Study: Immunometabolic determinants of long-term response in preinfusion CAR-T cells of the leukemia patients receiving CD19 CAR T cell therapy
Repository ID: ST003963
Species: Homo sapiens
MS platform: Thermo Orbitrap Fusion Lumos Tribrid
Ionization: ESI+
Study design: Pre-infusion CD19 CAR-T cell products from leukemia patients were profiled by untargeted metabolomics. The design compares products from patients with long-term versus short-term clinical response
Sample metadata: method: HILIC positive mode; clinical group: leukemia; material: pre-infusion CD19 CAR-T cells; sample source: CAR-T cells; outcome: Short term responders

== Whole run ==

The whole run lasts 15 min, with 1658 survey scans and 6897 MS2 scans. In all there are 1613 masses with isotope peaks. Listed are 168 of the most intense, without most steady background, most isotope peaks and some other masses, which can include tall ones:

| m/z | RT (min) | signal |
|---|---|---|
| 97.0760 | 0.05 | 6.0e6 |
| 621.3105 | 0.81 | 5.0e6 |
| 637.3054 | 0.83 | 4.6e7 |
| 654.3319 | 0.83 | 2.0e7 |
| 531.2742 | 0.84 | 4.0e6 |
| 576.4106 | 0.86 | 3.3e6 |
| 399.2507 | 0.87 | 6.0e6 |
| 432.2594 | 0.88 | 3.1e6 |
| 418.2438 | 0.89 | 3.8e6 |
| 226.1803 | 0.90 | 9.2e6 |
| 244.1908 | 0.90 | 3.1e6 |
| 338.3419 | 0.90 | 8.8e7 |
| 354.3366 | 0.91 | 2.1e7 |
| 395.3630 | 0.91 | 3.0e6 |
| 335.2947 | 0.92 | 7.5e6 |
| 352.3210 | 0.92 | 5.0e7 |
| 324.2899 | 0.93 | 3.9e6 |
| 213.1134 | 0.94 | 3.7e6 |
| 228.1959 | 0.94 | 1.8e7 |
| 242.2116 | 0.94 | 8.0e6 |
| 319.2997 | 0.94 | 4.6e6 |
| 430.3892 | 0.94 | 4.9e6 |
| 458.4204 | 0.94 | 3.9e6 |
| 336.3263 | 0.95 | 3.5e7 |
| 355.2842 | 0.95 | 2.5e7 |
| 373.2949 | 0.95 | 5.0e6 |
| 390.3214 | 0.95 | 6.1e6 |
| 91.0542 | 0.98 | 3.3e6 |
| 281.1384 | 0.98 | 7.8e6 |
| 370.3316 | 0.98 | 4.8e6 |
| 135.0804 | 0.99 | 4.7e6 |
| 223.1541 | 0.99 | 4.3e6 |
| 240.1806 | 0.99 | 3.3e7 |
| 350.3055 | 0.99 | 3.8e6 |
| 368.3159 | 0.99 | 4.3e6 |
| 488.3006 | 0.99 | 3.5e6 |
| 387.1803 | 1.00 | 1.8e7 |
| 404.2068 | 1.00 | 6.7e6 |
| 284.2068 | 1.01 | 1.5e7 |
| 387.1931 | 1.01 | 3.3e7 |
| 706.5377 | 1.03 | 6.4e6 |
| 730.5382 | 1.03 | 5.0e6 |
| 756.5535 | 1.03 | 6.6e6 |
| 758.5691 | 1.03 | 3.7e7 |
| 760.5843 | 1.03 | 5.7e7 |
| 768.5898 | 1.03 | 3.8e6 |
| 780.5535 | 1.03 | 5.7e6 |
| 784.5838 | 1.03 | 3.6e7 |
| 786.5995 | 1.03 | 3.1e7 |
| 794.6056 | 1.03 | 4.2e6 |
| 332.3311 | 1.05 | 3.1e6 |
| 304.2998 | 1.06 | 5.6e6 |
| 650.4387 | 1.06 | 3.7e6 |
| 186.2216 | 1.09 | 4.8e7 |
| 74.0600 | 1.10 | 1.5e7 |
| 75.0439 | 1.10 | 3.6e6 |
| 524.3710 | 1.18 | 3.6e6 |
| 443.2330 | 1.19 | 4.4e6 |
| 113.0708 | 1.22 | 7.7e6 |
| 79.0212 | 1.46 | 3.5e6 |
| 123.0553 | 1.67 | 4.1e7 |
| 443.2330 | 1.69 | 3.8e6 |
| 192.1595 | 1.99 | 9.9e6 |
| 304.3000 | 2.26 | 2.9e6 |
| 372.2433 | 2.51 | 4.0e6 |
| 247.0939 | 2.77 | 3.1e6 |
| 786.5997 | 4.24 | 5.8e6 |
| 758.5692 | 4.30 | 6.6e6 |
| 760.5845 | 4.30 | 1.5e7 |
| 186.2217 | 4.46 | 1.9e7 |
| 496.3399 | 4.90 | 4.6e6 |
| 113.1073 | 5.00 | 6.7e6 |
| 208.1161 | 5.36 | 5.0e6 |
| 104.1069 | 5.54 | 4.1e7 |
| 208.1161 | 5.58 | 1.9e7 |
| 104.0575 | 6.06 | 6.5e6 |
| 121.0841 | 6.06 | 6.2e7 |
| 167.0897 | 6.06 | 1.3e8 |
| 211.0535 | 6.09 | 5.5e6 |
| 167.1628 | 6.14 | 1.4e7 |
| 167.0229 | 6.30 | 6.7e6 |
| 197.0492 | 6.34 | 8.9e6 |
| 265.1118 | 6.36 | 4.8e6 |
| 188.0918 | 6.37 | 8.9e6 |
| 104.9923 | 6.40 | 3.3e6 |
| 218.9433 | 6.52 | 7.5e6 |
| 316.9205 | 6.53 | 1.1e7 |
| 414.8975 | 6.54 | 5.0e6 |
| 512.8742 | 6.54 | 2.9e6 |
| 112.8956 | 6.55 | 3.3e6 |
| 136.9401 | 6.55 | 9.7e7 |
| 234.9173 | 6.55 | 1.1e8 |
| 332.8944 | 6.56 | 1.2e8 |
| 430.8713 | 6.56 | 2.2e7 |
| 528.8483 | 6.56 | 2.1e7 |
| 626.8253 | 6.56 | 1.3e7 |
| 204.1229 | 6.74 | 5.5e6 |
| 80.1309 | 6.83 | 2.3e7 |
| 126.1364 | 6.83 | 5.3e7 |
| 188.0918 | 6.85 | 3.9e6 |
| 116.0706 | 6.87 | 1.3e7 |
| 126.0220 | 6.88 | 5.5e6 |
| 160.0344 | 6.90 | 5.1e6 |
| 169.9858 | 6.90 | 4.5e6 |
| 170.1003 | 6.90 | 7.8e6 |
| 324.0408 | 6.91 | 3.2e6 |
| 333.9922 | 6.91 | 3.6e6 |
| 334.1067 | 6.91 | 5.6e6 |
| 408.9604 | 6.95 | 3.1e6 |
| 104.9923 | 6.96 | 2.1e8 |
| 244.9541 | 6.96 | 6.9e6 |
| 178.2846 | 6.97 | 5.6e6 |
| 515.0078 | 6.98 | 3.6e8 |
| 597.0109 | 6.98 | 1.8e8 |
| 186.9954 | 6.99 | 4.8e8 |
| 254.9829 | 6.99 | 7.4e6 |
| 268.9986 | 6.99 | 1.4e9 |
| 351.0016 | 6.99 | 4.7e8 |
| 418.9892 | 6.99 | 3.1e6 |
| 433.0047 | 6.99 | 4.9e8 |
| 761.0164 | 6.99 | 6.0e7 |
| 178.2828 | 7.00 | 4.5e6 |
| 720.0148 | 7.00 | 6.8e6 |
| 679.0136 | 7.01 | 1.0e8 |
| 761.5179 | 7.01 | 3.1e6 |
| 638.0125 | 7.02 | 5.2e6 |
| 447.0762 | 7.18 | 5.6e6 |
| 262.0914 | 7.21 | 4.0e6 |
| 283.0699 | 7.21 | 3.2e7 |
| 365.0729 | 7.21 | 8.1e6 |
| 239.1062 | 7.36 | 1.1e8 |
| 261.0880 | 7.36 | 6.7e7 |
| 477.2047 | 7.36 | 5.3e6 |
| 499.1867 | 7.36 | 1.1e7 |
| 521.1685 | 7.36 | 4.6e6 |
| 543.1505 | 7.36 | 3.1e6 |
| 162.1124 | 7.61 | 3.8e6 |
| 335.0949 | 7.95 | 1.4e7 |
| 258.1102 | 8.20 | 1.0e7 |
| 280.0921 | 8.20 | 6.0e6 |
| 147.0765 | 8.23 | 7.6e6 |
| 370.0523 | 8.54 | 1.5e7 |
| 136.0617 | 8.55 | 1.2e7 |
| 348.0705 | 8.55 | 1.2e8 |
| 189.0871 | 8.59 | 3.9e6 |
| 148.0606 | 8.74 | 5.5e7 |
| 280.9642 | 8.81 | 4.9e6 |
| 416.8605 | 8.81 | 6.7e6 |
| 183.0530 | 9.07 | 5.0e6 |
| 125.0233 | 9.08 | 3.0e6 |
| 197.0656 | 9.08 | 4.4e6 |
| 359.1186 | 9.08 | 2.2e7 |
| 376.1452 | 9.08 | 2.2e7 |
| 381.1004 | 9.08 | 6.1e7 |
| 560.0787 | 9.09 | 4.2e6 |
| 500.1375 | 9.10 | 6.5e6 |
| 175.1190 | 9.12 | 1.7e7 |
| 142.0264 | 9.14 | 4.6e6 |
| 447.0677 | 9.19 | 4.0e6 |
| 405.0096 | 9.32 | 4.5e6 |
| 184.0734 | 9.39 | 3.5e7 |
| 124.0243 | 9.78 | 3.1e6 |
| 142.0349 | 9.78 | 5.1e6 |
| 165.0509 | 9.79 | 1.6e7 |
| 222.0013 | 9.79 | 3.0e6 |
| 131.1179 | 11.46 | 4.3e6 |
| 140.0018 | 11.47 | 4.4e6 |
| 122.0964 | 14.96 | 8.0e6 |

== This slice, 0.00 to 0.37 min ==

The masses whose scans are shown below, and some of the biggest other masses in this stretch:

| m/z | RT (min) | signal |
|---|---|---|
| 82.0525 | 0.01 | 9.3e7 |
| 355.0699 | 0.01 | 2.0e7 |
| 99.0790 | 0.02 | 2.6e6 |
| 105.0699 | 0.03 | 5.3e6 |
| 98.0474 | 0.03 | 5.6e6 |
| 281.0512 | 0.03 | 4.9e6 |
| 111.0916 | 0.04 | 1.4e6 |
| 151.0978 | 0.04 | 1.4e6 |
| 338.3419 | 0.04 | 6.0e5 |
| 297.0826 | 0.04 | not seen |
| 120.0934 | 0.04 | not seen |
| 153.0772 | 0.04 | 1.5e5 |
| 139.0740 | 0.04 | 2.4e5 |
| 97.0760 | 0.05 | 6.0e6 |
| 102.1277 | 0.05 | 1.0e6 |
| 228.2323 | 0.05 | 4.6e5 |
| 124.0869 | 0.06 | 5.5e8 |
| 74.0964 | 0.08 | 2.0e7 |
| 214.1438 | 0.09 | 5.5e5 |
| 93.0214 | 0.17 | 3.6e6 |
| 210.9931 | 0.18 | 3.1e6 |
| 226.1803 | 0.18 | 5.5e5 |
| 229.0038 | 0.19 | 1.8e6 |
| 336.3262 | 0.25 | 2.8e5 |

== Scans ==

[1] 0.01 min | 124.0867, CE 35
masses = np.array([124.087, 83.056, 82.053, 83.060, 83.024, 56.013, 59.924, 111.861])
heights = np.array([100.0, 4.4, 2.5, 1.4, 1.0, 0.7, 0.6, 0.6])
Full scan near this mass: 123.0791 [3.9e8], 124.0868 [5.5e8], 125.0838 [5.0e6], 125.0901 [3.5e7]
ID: The ion is C6H10N3+. A better scan would help confirm this.

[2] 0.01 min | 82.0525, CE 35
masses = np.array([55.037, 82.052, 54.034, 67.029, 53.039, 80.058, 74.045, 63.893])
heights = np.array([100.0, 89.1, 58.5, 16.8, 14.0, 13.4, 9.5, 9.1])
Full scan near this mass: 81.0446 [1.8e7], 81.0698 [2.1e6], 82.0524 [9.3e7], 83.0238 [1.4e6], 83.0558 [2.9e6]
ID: By mass alone: 67.029 C3H3N2+, 54.034 C3H4N+, 53.039 C4H5+. No confident formula. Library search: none.

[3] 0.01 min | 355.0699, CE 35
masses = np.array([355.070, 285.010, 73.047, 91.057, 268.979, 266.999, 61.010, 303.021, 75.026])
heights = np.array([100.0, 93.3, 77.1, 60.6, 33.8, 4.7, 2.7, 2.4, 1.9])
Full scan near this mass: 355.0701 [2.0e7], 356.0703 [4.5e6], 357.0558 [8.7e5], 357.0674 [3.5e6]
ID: Reads as siloxane background ion.

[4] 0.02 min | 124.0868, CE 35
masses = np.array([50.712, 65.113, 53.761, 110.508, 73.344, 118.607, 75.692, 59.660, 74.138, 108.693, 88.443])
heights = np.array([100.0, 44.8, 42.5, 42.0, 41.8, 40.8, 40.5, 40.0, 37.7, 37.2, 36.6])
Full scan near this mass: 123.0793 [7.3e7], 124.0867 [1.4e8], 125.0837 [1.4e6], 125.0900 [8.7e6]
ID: The ion is C6H10N3+. A better scan would help confirm this. Some main peaks are unassigned, so the spectrum may be mixed.

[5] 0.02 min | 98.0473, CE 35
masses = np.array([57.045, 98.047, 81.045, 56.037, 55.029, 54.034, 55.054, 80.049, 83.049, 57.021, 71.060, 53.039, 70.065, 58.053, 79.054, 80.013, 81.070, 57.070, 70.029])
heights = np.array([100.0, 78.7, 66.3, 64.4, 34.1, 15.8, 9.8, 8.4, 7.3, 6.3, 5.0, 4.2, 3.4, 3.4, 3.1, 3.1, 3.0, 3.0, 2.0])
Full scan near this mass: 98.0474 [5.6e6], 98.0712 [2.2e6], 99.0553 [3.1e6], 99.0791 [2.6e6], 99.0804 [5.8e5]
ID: Neutral losses: C2H2O to 56.037. By mass alone: 81.045 C4H5N2+, 57.045 C2H5N2+, 55.029 C2H3N2+, 54.034 C3H4N+. No confident formula. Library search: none.

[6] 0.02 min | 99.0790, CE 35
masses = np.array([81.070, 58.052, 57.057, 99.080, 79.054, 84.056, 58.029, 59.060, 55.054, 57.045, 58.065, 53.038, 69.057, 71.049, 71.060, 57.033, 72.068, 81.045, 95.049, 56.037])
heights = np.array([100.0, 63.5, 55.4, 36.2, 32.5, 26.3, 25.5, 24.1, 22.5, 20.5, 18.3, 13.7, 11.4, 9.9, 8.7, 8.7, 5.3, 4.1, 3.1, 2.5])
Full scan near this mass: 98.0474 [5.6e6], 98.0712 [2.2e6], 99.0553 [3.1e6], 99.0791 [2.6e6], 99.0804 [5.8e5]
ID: By mass alone: 84.056 C3H6N3+, 81.070 C6H9+, 71.060 C3H7N2+, 71.049 C4H7O+, 59.060 C2H7N2+, 58.065 C3H8N+, 57.045 C2H5N2+, 57.033 C3H5O+, 55.054 C4H7+, 53.038 C4H5+. No confident formula. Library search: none. The spectrum may be mixed.

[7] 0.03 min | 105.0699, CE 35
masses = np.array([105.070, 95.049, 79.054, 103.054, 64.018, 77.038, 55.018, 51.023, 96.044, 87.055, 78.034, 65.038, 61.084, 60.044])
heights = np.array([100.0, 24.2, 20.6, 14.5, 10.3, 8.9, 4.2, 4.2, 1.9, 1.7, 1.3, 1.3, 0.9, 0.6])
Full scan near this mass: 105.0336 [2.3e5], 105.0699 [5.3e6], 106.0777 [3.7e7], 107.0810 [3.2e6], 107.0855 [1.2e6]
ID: The ion is C8H9+. A better scan would help confirm this.

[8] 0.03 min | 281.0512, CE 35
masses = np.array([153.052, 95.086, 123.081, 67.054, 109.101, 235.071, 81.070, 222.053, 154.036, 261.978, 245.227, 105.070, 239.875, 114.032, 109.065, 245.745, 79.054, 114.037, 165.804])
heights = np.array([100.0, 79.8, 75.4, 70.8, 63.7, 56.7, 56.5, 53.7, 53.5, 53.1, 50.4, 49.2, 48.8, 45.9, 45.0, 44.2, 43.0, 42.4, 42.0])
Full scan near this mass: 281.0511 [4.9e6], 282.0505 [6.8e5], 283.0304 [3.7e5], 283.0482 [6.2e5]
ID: Reads as inorganic or metal-containing ion. A better scan would help confirm this.

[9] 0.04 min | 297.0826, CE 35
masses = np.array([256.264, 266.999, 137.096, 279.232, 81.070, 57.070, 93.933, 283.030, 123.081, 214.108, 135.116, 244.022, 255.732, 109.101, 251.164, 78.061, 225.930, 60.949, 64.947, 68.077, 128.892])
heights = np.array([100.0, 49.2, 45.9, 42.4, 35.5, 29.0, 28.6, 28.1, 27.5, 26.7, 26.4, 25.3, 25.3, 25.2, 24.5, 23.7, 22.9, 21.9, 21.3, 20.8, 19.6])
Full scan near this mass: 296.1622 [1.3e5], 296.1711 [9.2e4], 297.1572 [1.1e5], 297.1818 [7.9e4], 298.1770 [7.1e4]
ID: Reads as metal adduct ion. A better scan would help confirm this.

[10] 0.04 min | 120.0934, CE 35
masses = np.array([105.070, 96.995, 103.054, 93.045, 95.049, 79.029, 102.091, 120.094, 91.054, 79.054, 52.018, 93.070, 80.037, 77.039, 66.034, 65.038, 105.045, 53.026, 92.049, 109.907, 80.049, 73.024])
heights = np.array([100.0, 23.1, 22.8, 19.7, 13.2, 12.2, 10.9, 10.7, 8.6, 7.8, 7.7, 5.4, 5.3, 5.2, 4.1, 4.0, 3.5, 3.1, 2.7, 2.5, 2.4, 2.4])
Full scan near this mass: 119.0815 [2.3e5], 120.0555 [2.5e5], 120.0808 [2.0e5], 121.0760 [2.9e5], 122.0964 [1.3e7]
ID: By mass alone: 105.070 C8H9+, 93.070 C7H9+, 91.054 C7H7+, 79.054 C6H7+, 77.039 C6H5+. No confident formula. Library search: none.

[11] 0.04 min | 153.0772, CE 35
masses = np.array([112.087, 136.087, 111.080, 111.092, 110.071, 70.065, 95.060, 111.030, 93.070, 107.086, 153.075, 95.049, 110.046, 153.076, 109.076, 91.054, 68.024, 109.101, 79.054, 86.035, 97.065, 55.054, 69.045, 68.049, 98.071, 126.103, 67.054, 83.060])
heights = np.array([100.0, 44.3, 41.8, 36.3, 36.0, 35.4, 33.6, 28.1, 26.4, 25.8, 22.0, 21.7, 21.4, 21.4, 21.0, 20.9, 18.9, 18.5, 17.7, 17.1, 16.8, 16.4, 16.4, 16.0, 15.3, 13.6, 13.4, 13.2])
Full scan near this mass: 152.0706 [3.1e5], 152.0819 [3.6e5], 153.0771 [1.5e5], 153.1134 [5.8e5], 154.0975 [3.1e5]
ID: Tentative composition C6H9N4O+. A better scan would help confirm this. The spectrum may be mixed.

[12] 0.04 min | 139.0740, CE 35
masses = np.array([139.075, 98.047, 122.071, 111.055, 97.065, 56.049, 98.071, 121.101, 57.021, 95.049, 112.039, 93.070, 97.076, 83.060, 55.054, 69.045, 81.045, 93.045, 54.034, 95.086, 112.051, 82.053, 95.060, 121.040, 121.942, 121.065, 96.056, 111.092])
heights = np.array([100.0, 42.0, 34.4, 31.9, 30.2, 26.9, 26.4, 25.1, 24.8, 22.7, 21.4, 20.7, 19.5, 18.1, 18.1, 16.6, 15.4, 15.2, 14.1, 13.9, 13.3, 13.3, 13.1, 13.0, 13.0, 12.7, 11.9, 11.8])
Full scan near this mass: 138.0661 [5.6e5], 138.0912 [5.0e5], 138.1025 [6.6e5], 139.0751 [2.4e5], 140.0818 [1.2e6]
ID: Neutral losses: C2H2O to 97.065. By mass alone: 122.071 C6H8N3+, 121.065 C8H9O+, 112.051 C4H6N3O+, 111.055 C5H7N2O+, 98.071 C4H8N3+, 97.076 C5H9N2+, 97.065 C6H9O+, 96.056 C4H6N3+, 95.086 C7H11+, 95.060 C5H7N2+, 95.049 C6H7O+, 93.070 C7H9+, 93.045 C5H5N2+, 83.060 C4H7N2+, 81.045 C4H5N2+, 69.045 C3H5N2+, 55.054 C4H7+. No confident formula. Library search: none. The spectrum may be mixed.

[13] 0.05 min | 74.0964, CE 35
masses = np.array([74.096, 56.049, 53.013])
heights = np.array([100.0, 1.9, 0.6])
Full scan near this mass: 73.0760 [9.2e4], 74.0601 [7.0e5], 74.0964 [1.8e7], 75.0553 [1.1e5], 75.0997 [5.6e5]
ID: Tentative composition C4H12N+. A better scan would help confirm this.

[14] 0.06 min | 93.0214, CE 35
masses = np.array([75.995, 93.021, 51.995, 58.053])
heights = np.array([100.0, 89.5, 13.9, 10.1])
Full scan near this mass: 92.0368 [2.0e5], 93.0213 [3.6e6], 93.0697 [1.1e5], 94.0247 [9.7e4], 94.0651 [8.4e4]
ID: Tentatively N'-chloroethanimidamide, CC(N)=NCl (C2H5ClN2, [M+H]+). Likely class: Organonitrogen compounds.
Peak formulas, by exact mass:
- m/z 93.021 C2H6ClN2+ (precursor)
- m/z 75.995 C2H3ClN+ (loss of NH3)
Possible structures for C2H5ClN2 [M+H]+ (probability):
- N'-chloroethanimidamide, CC(N)=NCl (52%)
- 2-chloroethanimidamide, N=C(N)CCl (16%)
- other (32%)

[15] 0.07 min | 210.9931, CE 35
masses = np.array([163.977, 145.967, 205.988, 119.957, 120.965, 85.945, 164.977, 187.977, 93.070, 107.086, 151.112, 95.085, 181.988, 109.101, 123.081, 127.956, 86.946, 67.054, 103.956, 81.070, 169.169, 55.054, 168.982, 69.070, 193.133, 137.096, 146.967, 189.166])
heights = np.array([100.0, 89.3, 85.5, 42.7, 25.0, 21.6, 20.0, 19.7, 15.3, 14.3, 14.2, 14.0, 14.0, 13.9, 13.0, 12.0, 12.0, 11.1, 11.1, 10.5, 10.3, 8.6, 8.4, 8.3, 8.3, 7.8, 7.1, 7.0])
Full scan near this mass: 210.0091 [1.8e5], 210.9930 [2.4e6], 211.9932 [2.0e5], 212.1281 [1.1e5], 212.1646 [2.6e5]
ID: Reads as inorganic or metal-containing ion.

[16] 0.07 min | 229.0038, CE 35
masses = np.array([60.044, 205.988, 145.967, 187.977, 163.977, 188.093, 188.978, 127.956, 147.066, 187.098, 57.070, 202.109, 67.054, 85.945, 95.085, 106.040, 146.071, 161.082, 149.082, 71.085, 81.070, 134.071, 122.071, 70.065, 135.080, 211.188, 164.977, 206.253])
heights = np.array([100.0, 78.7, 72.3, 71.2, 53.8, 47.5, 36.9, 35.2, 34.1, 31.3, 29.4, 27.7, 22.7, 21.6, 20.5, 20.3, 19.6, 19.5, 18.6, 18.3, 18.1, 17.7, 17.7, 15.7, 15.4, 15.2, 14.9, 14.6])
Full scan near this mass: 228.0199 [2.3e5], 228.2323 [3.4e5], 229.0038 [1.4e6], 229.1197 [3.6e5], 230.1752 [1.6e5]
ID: Reads as inorganic or metal-containing ion. A better scan would help confirm this.

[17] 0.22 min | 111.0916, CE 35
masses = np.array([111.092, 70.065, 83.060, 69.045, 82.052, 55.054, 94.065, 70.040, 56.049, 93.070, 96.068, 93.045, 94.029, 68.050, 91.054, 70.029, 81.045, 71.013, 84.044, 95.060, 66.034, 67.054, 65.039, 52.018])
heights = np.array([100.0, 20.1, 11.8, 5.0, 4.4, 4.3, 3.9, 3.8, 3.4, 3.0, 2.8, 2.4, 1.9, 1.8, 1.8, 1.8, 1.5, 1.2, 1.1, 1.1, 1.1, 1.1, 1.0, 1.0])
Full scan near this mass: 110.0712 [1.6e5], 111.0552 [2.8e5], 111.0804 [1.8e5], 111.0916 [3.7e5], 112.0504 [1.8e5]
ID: The ion is C6H11N2+.
Peak formulas, by exact mass:
- m/z 111.092 C6H11N2+ (precursor)
- m/z 95.060 C5H7N2+ (loss of CH4)
- m/z 94.065 C6H8N+ (loss of NH3)
- m/z 83.060 C4H7N2+ (loss of C2H4)
- m/z 81.045 C4H5N2+ (loss of C2H6)
- m/z 70.065 C4H8N+ (loss of C2H3N)
- m/z 69.045 C3H5N2+ (loss of C3H6)
- m/z 68.050 C4H6N+ (loss of C2H5N)
- m/z 67.054 C5H7+ (loss of CH4N2)
- m/z 66.034 C4H4N+ (loss of C2H7N)
- m/z 65.039 C5H5+ (loss of CH6N2)
- m/z 56.049 C3H6N+ (loss of C3H5N)
- m/z 55.054 C4H7+ (loss of C2H4N2)
- m/z 52.018 C3H2N+ (loss of C3H9N)

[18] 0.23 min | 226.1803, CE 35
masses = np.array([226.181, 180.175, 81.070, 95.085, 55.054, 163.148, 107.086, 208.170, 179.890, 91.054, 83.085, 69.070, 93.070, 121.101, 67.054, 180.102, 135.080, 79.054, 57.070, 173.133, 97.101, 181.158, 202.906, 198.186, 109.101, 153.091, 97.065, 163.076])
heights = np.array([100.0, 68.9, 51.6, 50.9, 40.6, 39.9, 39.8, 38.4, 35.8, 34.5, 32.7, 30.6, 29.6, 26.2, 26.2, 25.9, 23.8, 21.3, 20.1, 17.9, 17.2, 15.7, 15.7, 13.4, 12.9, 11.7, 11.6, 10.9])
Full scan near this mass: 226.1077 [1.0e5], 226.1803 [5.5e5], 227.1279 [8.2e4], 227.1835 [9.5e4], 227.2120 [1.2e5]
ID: The ion is C13H24NO2+.
Peak formulas, by exact mass:
- m/z 226.181 C13H24NO2+ (precursor)
- m/z 208.170 C13H22NO+ (loss of H2O)
- m/z 181.158 C12H21O+ (loss of CH3NO)
- m/z 180.175 C12H22N+ (loss of CH2O2)
- m/z 173.133 C13H17+ (loss of 2 H2O + NH3)
- m/z 163.148 C12H19+ (loss of CH5NO2)
- m/z 153.091 C9H13O2+ (loss of C4H11N)
- m/z 121.101 C9H13+
- m/z 109.101 C8H13+
- m/z 107.086 C8H11+
- m/z 97.101 C7H13+
- m/z 97.065 C6H9O+
- m/z 95.085 C7H11+
- m/z 93.070 C7H9+
- m/z 91.054 C7H7+
- m/z 83.085 C6H11+
- m/z 81.070 C6H9+
- m/z 79.054 C6H7+
- m/z 69.070 C5H9+
- m/z 67.054 C5H7+
- m/z 57.070 C4H9+
- m/z 55.054 C4H7+

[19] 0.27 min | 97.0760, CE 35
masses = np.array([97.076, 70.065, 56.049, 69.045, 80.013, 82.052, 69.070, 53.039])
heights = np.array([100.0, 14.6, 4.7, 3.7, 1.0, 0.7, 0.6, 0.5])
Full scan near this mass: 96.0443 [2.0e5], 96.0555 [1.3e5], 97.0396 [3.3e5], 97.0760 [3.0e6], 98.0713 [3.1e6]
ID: The ion is C5H9N2+.
Peak formulas, by exact mass:
- m/z 97.076 C5H9N2+ (precursor)
- m/z 70.065 C4H8N+ (loss of HCN)
- m/z 69.045 C3H5N2+ (loss of C2H4)
- m/z 56.049 C3H6N+ (loss of C2H3N)

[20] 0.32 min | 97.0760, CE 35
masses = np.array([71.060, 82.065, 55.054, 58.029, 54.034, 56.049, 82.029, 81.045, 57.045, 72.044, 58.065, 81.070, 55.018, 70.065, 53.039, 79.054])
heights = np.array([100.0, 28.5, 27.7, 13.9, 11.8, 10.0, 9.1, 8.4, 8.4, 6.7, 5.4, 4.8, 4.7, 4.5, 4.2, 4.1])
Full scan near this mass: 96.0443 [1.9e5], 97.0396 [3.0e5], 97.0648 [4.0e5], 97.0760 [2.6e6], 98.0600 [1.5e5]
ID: The ion is C5H9N2+.
Peak formulas, by exact mass:
- m/z 81.045 C4H5N2+ (loss of CH4)
- m/z 71.060 C3H7N2+ (loss of C2H2)
- m/z 70.065 C4H8N+ (loss of HCN)
- m/z 58.065 C3H8N+ (loss of C2HN)
- m/z 57.045 C2H5N2+ (loss of C3H4)
- m/z 56.049 C3H6N+ (loss of C2H3N)
- m/z 55.054 C4H7+ (loss of CH2N2)
- m/z 54.034 C3H4N+ (loss of C2H5N)
- m/z 53.039 C4H5+ (loss of CH4N2)

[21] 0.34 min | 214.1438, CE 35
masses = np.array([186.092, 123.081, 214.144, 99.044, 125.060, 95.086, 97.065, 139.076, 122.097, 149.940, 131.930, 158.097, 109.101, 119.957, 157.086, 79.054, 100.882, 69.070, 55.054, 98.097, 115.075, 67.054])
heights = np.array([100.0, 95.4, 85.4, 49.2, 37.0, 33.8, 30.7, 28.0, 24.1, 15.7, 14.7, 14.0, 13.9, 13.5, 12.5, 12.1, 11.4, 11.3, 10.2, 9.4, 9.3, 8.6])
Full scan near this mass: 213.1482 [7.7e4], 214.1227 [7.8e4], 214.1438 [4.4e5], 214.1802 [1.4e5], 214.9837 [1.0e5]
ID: The ion is C11H20NO3+.
Peak formulas, by exact mass:
- m/z 214.144 C11H20NO3+ (precursor)
- m/z 157.086 C8H13O3+ (loss of C3H7N)
- m/z 139.076 C8H11O2+ (loss of C3H9NO)
- m/z 125.060 C7H9O2+ (loss of C4H11NO)
- m/z 123.081 C8H11O+ (loss of C3H9NO2)
- m/z 122.097 C8H12N+ (loss of C3H8O3)
- m/z 115.075 C6H11O2+ (loss of C5H9NO)
- m/z 109.101 C8H13+
- m/z 99.044 C5H7O2+
- m/z 98.097 C6H12N+
- m/z 97.065 C6H9O+
- m/z 95.086 C7H11+
- m/z 79.054 C6H7+
- m/z 69.070 C5H9+
- m/z 67.054 C5H7+
- m/z 55.054 C4H7+

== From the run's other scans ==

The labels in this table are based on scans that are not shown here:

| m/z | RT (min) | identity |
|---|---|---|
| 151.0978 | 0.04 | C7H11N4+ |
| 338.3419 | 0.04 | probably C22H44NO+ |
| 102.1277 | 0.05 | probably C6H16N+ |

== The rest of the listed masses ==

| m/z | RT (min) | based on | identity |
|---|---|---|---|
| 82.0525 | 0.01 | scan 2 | unassigned |
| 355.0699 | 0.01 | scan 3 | probably a siloxane background ion |
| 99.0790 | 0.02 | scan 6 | unassigned |
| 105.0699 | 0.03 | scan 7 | probably C8H9+ |
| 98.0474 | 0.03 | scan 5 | unassigned |
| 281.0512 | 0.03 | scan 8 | probably an inorganic or metal-containing ion |
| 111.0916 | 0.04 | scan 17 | C6H11N2+ |
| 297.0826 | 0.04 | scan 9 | probably a metal adduct ion (not in the survey scan, so doubtful) |
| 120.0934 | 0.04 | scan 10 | unassigned |
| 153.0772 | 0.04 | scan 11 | tentatively C6H9N4O+ (the spectrum may be mixed) |
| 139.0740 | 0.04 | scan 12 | unassigned |
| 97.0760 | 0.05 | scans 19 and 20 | C5H9N2+ |
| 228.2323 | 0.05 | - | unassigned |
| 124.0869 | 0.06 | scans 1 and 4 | probably C6H10N3+ |
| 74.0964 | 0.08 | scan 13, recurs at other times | tentatively C4H12N+ (perhaps background, or a peak's tail) |
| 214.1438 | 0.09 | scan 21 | C11H20NO3+ |
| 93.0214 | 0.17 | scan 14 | tentatively N'-chloroethanimidamide, C2H5ClN2 [M+H]+ |
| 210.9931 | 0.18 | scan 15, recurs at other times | probably an inorganic or metal-containing ion (perhaps background, or a peak's tail) |
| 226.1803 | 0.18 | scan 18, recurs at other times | C13H24NO2+ (perhaps background, or a peak's tail) |
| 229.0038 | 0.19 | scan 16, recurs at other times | probably an inorganic or metal-containing ion (perhaps background, or a peak's tail) |
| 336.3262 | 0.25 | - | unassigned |